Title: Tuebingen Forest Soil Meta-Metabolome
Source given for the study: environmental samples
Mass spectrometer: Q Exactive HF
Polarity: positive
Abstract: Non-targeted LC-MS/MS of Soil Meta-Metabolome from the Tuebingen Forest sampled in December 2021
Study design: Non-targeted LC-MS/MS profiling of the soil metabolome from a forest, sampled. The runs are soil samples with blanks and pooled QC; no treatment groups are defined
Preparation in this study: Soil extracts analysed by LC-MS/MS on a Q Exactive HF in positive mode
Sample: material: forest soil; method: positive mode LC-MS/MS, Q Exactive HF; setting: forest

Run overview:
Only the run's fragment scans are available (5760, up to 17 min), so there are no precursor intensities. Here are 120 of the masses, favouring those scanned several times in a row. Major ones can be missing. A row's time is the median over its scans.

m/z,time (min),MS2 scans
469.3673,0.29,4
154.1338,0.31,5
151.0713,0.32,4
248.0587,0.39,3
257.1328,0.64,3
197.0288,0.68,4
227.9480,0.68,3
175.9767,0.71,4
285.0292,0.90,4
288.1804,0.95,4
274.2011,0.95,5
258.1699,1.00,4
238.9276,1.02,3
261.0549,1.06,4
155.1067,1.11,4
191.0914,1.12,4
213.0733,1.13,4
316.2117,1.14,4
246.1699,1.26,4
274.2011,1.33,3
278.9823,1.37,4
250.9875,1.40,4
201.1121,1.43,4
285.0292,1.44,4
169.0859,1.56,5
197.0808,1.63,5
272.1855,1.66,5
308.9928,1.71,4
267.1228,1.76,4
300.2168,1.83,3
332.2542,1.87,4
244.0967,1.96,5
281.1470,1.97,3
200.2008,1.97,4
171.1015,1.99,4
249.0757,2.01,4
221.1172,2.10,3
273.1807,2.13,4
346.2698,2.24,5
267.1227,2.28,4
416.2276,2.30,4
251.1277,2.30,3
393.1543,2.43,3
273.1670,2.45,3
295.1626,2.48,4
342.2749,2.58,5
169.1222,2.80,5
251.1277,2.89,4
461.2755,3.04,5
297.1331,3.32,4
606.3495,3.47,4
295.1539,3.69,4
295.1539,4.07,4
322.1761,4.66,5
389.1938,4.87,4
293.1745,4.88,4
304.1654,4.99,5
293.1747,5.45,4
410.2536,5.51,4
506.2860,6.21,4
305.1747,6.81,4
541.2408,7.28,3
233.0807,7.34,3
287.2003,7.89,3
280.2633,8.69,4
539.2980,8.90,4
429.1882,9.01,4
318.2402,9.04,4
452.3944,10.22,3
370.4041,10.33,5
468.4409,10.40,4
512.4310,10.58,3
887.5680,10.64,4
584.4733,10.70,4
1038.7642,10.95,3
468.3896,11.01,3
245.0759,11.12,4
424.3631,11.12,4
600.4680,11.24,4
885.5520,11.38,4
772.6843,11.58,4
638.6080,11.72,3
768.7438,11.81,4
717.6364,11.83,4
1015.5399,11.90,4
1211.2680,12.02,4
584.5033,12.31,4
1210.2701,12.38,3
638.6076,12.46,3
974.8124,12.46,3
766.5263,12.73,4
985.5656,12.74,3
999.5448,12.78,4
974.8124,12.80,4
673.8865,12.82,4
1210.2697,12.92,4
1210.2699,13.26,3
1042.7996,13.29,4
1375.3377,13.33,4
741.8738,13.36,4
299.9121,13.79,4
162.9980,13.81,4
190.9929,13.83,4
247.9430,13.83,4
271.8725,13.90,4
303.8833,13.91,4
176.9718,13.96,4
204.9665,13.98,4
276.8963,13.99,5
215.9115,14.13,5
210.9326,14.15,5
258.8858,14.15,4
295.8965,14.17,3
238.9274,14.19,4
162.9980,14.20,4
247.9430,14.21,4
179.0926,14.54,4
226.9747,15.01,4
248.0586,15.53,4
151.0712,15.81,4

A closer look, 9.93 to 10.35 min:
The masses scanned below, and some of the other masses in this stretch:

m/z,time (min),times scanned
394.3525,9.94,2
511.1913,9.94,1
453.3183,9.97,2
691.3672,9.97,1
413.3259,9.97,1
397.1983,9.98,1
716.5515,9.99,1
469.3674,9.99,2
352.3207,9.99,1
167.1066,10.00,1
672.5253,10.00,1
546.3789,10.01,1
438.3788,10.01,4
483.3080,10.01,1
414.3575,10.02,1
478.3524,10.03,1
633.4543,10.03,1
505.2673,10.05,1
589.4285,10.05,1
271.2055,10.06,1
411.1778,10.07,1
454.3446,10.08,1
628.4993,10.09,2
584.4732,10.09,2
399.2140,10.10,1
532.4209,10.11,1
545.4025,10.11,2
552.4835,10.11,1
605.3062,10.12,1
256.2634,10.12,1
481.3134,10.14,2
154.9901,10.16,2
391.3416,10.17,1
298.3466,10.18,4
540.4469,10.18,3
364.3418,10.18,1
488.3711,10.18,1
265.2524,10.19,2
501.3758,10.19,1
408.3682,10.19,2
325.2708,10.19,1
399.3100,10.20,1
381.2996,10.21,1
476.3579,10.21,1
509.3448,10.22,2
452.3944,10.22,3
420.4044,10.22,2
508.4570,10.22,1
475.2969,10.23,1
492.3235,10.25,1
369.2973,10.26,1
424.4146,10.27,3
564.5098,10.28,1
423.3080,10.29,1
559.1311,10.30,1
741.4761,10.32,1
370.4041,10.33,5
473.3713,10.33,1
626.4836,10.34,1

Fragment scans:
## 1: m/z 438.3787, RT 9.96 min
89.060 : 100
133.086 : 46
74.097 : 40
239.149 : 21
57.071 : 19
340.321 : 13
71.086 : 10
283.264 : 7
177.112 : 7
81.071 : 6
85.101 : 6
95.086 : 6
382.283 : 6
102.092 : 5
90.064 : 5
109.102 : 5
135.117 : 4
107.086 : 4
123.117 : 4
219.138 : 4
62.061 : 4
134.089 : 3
The ion is C23H52NO6+. Class: Organooxygen compounds.
Fragment ions:
57.071 C4H9+
71.086 C5H11+
81.071 C6H9+
85.101 C6H13+
95.086 C7H11+
107.086 C8H11+
109.102 C8H13+
135.117 C10H15+
239.149 C10H23O6+
340.321 C21H42NO2+

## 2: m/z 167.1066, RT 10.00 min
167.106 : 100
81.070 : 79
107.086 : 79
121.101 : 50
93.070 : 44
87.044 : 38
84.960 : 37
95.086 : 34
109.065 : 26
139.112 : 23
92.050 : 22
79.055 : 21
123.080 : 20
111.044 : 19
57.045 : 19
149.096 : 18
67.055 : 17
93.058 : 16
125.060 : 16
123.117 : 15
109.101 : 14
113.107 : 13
Precursor ion composition C10H15O2+; no structure assigned.
Fragment ions:
67.055 C5H7+
79.055 C6H7+
81.070 C6H9+
87.044 C4H7O2+
93.070 C7H9+
95.086 C7H11+
107.086 C8H11+
109.065 C7H9O+
109.101 C8H13+
111.044 C6H7O2+
123.117 C9H15+
125.060 C7H9O2+
139.112 C9H15O+
167.106 C10H15O2+ (precursor)

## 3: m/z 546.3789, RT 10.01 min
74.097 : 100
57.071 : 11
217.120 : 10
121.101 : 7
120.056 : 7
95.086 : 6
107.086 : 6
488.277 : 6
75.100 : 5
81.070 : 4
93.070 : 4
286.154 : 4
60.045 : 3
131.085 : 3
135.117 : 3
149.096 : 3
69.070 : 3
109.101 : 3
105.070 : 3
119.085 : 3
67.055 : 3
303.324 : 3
Ion formula probably C32H52NO6+.
Fragment ions:
57.071 C4H9+
74.097 C4H12N+
81.070 C6H9+
93.070 C7H9+
95.086 C7H11+
107.086 C8H11+

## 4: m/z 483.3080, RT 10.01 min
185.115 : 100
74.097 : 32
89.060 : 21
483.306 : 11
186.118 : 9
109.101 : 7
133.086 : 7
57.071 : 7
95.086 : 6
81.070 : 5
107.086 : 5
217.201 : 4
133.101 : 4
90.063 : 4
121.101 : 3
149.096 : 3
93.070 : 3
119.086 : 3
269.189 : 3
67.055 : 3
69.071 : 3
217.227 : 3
Ion formula probably C28H44NaO5+. This ion alone may not settle the call.
Fragment ions:
57.071 C4H9+
81.070 C6H9+
95.086 C7H11+
107.086 C8H11+
109.101 C8H13+
185.115 C8H18NaO3+
483.306 C28H44NaO5+ (precursor)

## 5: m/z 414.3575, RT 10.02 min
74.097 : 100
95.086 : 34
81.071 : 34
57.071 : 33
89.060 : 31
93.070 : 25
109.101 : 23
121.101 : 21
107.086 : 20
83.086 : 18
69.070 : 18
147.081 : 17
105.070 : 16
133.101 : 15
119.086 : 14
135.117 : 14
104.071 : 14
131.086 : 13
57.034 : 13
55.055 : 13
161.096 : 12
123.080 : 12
Ion formula probably C24H48NO4+.
Fragment ions:
55.055 C4H7+
57.034 C3H5O+
57.071 C4H9+
69.070 C5H9+
74.097 C4H12N+
81.071 C6H9+
83.086 C6H11+
93.070 C7H9+
95.086 C7H11+
104.071 C4H10NO2+
105.070 C8H9+
107.086 C8H11+
109.101 C8H13+
119.086 C9H11+
135.117 C10H15+
161.096 C11H13O+

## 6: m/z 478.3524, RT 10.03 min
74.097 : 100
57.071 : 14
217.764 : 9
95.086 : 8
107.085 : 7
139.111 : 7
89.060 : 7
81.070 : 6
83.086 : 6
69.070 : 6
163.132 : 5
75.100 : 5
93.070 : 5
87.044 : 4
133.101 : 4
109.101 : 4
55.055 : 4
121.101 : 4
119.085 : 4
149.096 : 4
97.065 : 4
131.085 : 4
Ion formula probably C28H48NO5+.
Fragment ions:
55.055 C4H7+
57.071 C4H9+
69.070 C5H9+
74.097 C4H12N+
81.070 C6H9+
83.086 C6H11+
87.044 C4H7O2+
93.070 C7H9+
95.086 C7H11+
107.085 C8H11+
109.101 C8H13+
163.132 C8H19O3+

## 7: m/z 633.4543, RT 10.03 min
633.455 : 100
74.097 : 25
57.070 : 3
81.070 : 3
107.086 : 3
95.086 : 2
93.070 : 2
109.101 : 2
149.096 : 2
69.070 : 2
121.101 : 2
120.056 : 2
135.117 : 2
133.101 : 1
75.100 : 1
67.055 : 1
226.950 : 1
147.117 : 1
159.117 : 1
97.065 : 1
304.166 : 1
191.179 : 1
Ion formula probably C32H66NaO10+. This ion alone may not settle the call.

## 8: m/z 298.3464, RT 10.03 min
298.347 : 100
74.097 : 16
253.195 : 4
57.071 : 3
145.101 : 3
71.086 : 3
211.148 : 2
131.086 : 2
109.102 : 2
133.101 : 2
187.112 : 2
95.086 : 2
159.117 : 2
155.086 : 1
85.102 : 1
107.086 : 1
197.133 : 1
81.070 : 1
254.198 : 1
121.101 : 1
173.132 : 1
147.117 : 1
The ion is C20H44N+.
Fragment ions:
57.071 C4H9+
71.086 C5H11+
74.097 C4H12N+
85.102 C6H13+
298.347 C20H44N+ (precursor)

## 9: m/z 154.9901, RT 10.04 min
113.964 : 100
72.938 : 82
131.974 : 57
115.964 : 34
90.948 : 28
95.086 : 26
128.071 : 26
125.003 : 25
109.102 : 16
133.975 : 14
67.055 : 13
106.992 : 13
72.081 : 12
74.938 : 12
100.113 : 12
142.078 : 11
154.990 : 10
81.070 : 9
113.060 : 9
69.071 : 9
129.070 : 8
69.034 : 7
Likely inorganic or metal-containing ion.

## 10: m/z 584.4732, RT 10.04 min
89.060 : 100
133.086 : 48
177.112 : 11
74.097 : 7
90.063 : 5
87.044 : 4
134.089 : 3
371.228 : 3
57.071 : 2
Tentatively CCCCCCCCCCCCCCOCCOCCOCCOCCOCCOCCOCCOCCO or a related isomer (C30H62O9, [M+NH4]+).
Fragment ions:
87.044 C4H7O2+
89.060 C4H9O2+
177.112 C8H17O4+

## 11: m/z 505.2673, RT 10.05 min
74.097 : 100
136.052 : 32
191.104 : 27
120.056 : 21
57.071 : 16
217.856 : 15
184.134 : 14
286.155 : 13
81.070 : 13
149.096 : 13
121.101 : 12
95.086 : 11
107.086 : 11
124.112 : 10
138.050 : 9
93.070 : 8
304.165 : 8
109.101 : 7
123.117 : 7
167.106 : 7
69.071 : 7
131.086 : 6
Small ions: 124.112 C8H14N+, 123.117 C9H15+, 120.056 C6H6N3+, 109.101 C8H13+, 107.086 C8H11+, 95.086 C7H11+, 93.070 C7H9+, 81.070 C6H9+, 74.097 C4H12N+, 69.071 C5H9+, 57.071 C4H9+. No confident formula. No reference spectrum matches.

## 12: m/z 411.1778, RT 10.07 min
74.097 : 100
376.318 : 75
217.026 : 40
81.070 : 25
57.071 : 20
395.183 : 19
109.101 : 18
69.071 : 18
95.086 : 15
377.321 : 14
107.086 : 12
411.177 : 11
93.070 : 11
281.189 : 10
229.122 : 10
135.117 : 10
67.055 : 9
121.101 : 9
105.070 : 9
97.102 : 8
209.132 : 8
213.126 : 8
Ion formula probably C22H28NaO6+.

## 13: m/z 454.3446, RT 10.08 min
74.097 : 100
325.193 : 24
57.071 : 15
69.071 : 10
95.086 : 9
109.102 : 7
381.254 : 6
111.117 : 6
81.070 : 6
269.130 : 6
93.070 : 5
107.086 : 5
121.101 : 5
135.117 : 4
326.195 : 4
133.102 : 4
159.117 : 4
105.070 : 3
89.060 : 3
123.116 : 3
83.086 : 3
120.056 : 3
Small ions: 111.117 C8H15+, 109.102 C8H13+, 107.086 C8H11+, 95.086 C7H11+, 93.070 C7H9+, 81.070 C6H9+, 74.097 C4H12N+. No confident formula. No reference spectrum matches.

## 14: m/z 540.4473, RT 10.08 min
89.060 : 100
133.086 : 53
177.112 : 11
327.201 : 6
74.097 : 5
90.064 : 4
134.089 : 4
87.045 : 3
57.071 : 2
Tentatively CCCCCCCCCCCCCCOCCOCCOCCOCCOCCOCCOCCO or a related isomer (C28H58O8, [M+NH4]+). Class: Organooxygen compounds.
Fragment ions:
327.201 C14H31O8+

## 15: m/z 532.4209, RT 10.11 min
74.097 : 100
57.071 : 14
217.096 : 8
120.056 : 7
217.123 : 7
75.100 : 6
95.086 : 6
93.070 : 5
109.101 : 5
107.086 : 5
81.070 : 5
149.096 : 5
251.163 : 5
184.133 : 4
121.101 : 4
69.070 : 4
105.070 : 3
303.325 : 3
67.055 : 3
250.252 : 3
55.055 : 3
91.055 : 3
Ion formula probably C29H58NO7+. The call may need more than this one scan.
Fragment ions:
57.071 C4H9+
81.070 C6H9+
93.070 C7H9+
95.086 C7H11+
107.086 C8H11+
109.101 C8H13+
217.123 C14H17O2+

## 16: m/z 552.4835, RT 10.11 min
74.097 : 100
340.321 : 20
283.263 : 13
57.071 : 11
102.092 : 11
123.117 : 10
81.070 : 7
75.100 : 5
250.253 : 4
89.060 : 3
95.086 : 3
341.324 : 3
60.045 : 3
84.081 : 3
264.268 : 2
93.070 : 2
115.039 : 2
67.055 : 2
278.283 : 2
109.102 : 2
The ion is C30H66NO7+. This scan alone may not settle the call.
Fragment ions:
57.071 C4H9+
81.070 C6H9+
123.117 C9H15+
250.253 C17H32N+

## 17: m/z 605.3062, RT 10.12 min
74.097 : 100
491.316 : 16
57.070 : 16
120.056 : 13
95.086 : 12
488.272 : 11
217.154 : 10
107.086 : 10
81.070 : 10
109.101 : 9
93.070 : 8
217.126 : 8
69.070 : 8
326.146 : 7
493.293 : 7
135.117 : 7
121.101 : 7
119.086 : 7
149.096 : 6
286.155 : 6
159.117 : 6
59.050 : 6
Small ions: 135.117 C10H15+, 120.056 C6H6N3+, 119.086 C9H11+, 109.101 C8H13+, 107.086 C8H11+, 95.086 C7H11+, 93.070 C7H9+, 81.070 C6H9+, 74.097 C4H12N+, 69.070 C5H9+, 59.050 C3H7O+, 57.070 C4H9+. No confident formula. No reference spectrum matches.

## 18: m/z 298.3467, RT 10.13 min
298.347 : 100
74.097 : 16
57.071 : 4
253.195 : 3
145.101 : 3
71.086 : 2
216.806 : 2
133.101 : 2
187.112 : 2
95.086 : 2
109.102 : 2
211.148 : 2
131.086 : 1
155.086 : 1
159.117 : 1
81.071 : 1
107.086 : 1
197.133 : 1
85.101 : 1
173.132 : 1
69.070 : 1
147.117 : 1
The ion is C20H44N+.
Fragment ions:
57.071 C4H9+
69.070 C5H9+
71.086 C5H11+
74.097 C4H12N+
85.101 C6H13+
298.347 C20H44N+ (precursor)

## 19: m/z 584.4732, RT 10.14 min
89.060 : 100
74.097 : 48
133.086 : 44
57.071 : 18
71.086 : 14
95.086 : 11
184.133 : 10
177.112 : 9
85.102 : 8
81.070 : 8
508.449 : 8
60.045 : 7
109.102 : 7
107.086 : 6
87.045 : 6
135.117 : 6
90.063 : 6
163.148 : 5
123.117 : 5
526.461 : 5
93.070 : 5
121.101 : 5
The ion is C30H66NO9+.
Fragment ions:
57.071 C4H9+
71.086 C5H11+
81.070 C6H9+
85.102 C6H13+
87.045 C4H7O2+
89.060 C4H9O2+
93.070 C7H9+
95.086 C7H11+
107.086 C8H11+
109.102 C8H13+
123.117 C9H15+
135.117 C10H15+
163.148 C12H19+
177.112 C8H17O4+
184.133 C10H18NO2+

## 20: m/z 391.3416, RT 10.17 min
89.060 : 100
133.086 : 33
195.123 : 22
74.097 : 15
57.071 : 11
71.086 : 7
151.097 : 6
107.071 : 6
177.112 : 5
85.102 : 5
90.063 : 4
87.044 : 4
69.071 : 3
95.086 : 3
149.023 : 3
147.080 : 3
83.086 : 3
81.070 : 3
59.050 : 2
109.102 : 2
Tentatively 2-[2-[2-(2-tetradecoxyethoxy)ethoxy]ethoxy]ethanol, CCCCCCCCCCCCCCOCCOCCOCCOCCO or a related isomer (C22H46O5, [M+H]+).
Fragment ions:
57.071 C4H9+
71.086 C5H11+
85.102 C6H13+
107.071 C4H11O3+
151.097 C6H15O4+
195.123 C8H19O5+

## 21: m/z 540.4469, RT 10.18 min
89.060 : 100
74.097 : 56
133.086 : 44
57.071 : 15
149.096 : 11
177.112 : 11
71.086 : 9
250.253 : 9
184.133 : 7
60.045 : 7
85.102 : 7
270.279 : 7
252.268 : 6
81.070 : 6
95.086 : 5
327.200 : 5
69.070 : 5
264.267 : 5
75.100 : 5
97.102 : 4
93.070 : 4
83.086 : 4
The ion is C28H62NO8+.
Fragment ions:
57.071 C4H9+
69.070 C5H9+
71.086 C5H11+
81.070 C6H9+
83.086 C6H11+
85.102 C6H13+
93.070 C7H9+
95.086 C7H11+
97.102 C7H13+
184.133 C10H18NO2+
250.253 C17H32N+
252.268 C17H34N+

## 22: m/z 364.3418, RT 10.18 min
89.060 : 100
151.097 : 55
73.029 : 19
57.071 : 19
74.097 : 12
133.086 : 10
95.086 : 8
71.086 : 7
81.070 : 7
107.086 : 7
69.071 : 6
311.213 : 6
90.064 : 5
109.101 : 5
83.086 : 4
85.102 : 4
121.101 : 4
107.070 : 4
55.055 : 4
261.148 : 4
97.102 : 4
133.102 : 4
Likely formula C20H42O4 ([M+NH4]+, ion C20H46NO4+).
Chance of each structure for C20H42O4 [M+NH4]+:
2-[2-(2-tetradecoxyethoxy)ethoxy]ethanol, CCCCCCCCCCCCCCOCCOCCOCCO, p=0.51
2-[2-(2-tetradecan-2-yloxyethoxy)ethoxy]ethanol, CCCCCCCCCCCCC(C)OCCOCCOCCO, p=0.05
other, p=0.44
Fragment ions:
57.071 C4H9+
69.071 C5H9+
71.086 C5H11+
73.029 C3H5O2+
81.070 C6H9+
83.086 C6H11+
85.102 C6H13+
95.086 C7H11+
107.070 C4H11O3+
107.086 C8H11+
109.101 C8H13+
151.097 C6H15O4+

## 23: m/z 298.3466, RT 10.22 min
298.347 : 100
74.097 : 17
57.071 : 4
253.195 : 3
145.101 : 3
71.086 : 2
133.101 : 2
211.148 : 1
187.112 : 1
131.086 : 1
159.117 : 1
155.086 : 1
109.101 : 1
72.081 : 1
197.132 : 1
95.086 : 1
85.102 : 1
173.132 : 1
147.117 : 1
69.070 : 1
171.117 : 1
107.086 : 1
The ion is C20H44N+. Class: Organonitrogen compounds.
Fragment ions:
57.071 C4H9+
69.070 C5H9+
71.086 C5H11+
72.081 C4H10N+
74.097 C4H12N+
85.102 C6H13+
298.347 C20H44N+ (precursor)

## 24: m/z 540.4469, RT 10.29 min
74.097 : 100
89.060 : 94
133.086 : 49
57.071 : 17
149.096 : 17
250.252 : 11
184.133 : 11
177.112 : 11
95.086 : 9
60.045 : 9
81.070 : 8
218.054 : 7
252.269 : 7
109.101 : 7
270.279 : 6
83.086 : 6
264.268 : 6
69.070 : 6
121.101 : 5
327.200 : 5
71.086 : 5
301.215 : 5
The ion is C28H62NO8+.
Fragment ions:
57.071 C4H9+
69.070 C5H9+
71.086 C5H11+
81.070 C6H9+
83.086 C6H11+
95.086 C7H11+
109.101 C8H13+
184.133 C10H18NO2+
252.269 C17H34N+

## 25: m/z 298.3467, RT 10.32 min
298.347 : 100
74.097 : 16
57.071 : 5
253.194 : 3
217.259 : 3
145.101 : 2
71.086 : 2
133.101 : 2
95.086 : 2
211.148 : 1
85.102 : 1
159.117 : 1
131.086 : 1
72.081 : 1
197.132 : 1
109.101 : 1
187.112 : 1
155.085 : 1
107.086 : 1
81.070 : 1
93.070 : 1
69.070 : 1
The ion is C20H44N+.
Fragment ions:
57.071 C4H9+
69.070 C5H9+
71.086 C5H11+
72.081 C4H10N+
74.097 C4H12N+
85.102 C6H13+
298.347 C20H44N+ (precursor)

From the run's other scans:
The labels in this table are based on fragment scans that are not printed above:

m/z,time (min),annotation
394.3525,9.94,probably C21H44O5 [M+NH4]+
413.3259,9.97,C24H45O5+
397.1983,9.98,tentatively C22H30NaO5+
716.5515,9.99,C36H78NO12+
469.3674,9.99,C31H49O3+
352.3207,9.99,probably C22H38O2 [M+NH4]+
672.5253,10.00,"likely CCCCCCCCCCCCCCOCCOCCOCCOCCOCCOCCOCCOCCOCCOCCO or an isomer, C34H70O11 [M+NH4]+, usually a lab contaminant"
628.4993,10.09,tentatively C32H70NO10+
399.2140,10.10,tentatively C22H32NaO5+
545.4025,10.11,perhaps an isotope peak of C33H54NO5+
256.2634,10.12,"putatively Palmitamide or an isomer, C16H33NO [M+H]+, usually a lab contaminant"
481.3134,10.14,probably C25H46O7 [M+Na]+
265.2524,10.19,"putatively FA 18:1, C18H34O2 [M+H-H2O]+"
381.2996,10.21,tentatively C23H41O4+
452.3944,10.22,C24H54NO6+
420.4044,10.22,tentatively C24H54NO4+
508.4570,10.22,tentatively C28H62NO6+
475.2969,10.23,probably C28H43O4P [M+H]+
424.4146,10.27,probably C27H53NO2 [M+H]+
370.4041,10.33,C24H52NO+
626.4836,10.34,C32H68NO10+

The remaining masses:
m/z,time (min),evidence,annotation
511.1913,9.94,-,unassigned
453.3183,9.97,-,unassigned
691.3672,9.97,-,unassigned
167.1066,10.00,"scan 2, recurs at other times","C10H15O2+ (perhaps background, or a peak's tail)"
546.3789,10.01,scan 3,tentatively C32H52NO6+
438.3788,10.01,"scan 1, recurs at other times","C23H52NO6+ (perhaps background, or a peak's tail)"
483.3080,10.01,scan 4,tentatively C28H44NaO5+
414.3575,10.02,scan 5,tentatively C24H48NO4+
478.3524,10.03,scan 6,tentatively C28H48NO5+
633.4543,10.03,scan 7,tentatively C32H66NaO10+
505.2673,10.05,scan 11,unassigned
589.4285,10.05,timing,"probably [M+Na]+ of the molecule that gives 584.4732 (tentatively CCCCCCCCCCCCCCOCCOCCOCCOCCOCCOCCOCCOCCO or an isomer), usually a lab contaminant"
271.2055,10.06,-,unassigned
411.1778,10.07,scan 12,tentatively C22H28NaO6+
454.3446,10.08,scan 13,unassigned
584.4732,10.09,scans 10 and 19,"tentatively CCCCCCCCCCCCCCOCCOCCOCCOCCOCCOCCOCCOCCO or an isomer, C30H62O9 [M+NH4]+, usually a lab contaminant"
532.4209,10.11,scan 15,tentatively C29H58NO7+
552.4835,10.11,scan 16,probably C30H66NO7+
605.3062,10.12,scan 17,unassigned
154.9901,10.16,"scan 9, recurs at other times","probably an inorganic or metal-containing ion (perhaps background, or a peak's tail)"
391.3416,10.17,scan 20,"tentatively 2-[2-[2-(2-tetradecoxyethoxy)ethoxy]ethoxy]ethanol or an isomer, C22H46O5 [M+H]+, usually a lab contaminant"
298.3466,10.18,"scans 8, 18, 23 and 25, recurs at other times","C20H44N+ (perhaps background, or a peak's tail)"
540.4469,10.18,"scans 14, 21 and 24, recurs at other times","tentatively CCCCCCCCCCCCCCOCCOCCOCCOCCOCCOCCOCCO or an isomer, C28H58O8 [M+NH4]+, usually a lab contaminant (perhaps background, or a peak's tail)"
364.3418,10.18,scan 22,probably C20H42O4 [M+NH4]+
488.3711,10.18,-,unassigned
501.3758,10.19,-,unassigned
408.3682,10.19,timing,"probably [M+NH4]+ of the molecule that gives 391.3416 (C22H46O5), usually a lab contaminant"
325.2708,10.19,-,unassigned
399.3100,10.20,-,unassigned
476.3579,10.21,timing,probably [M+NH4]+ of the molecule that gives 481.3134 (C25H46O7)
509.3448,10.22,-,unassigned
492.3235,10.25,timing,probably [M+NH4]+ of the molecule that gives 475.2969 (C28H43O4P)
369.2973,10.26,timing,probably [M+Na]+ of the molecule that gives 364.3418 (C20H42O4)
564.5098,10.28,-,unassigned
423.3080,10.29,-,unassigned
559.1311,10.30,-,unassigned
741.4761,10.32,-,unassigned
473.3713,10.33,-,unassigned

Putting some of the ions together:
- At 10.09 min, 2 masses probably come from one molecule, tentatively CCCCCCCCCCCCCCOCCOCCOCCOCCOCCOCCOCCOCCO or an isomer (C30H62O9), usually a lab contaminant: 584.4732 [M+NH4]+ and 589.4285 [M+Na]+.
- At 10.14 min, 2 masses probably come from one molecule, C25H46O7: 481.3134 [M+Na]+ and 476.3579 [M+NH4]+.
- At 10.17 min, 2 masses probably come from one molecule, tentatively 2-[2-[2-(2-tetradecoxyethoxy)ethoxy]ethoxy]ethanol or an isomer (C22H46O5), usually a lab contaminant: 391.3416 [M+H]+ and 408.3682 [M+NH4]+.
- At 10.18 min, 2 masses probably come from one molecule, C20H42O4: 364.3418 [M+NH4]+ and 369.2973 [M+Na]+.
- At 10.23 min, 2 masses probably come from one molecule, C28H43O4P: 475.2969 [M+H]+ and 492.3235 [M+NH4]+.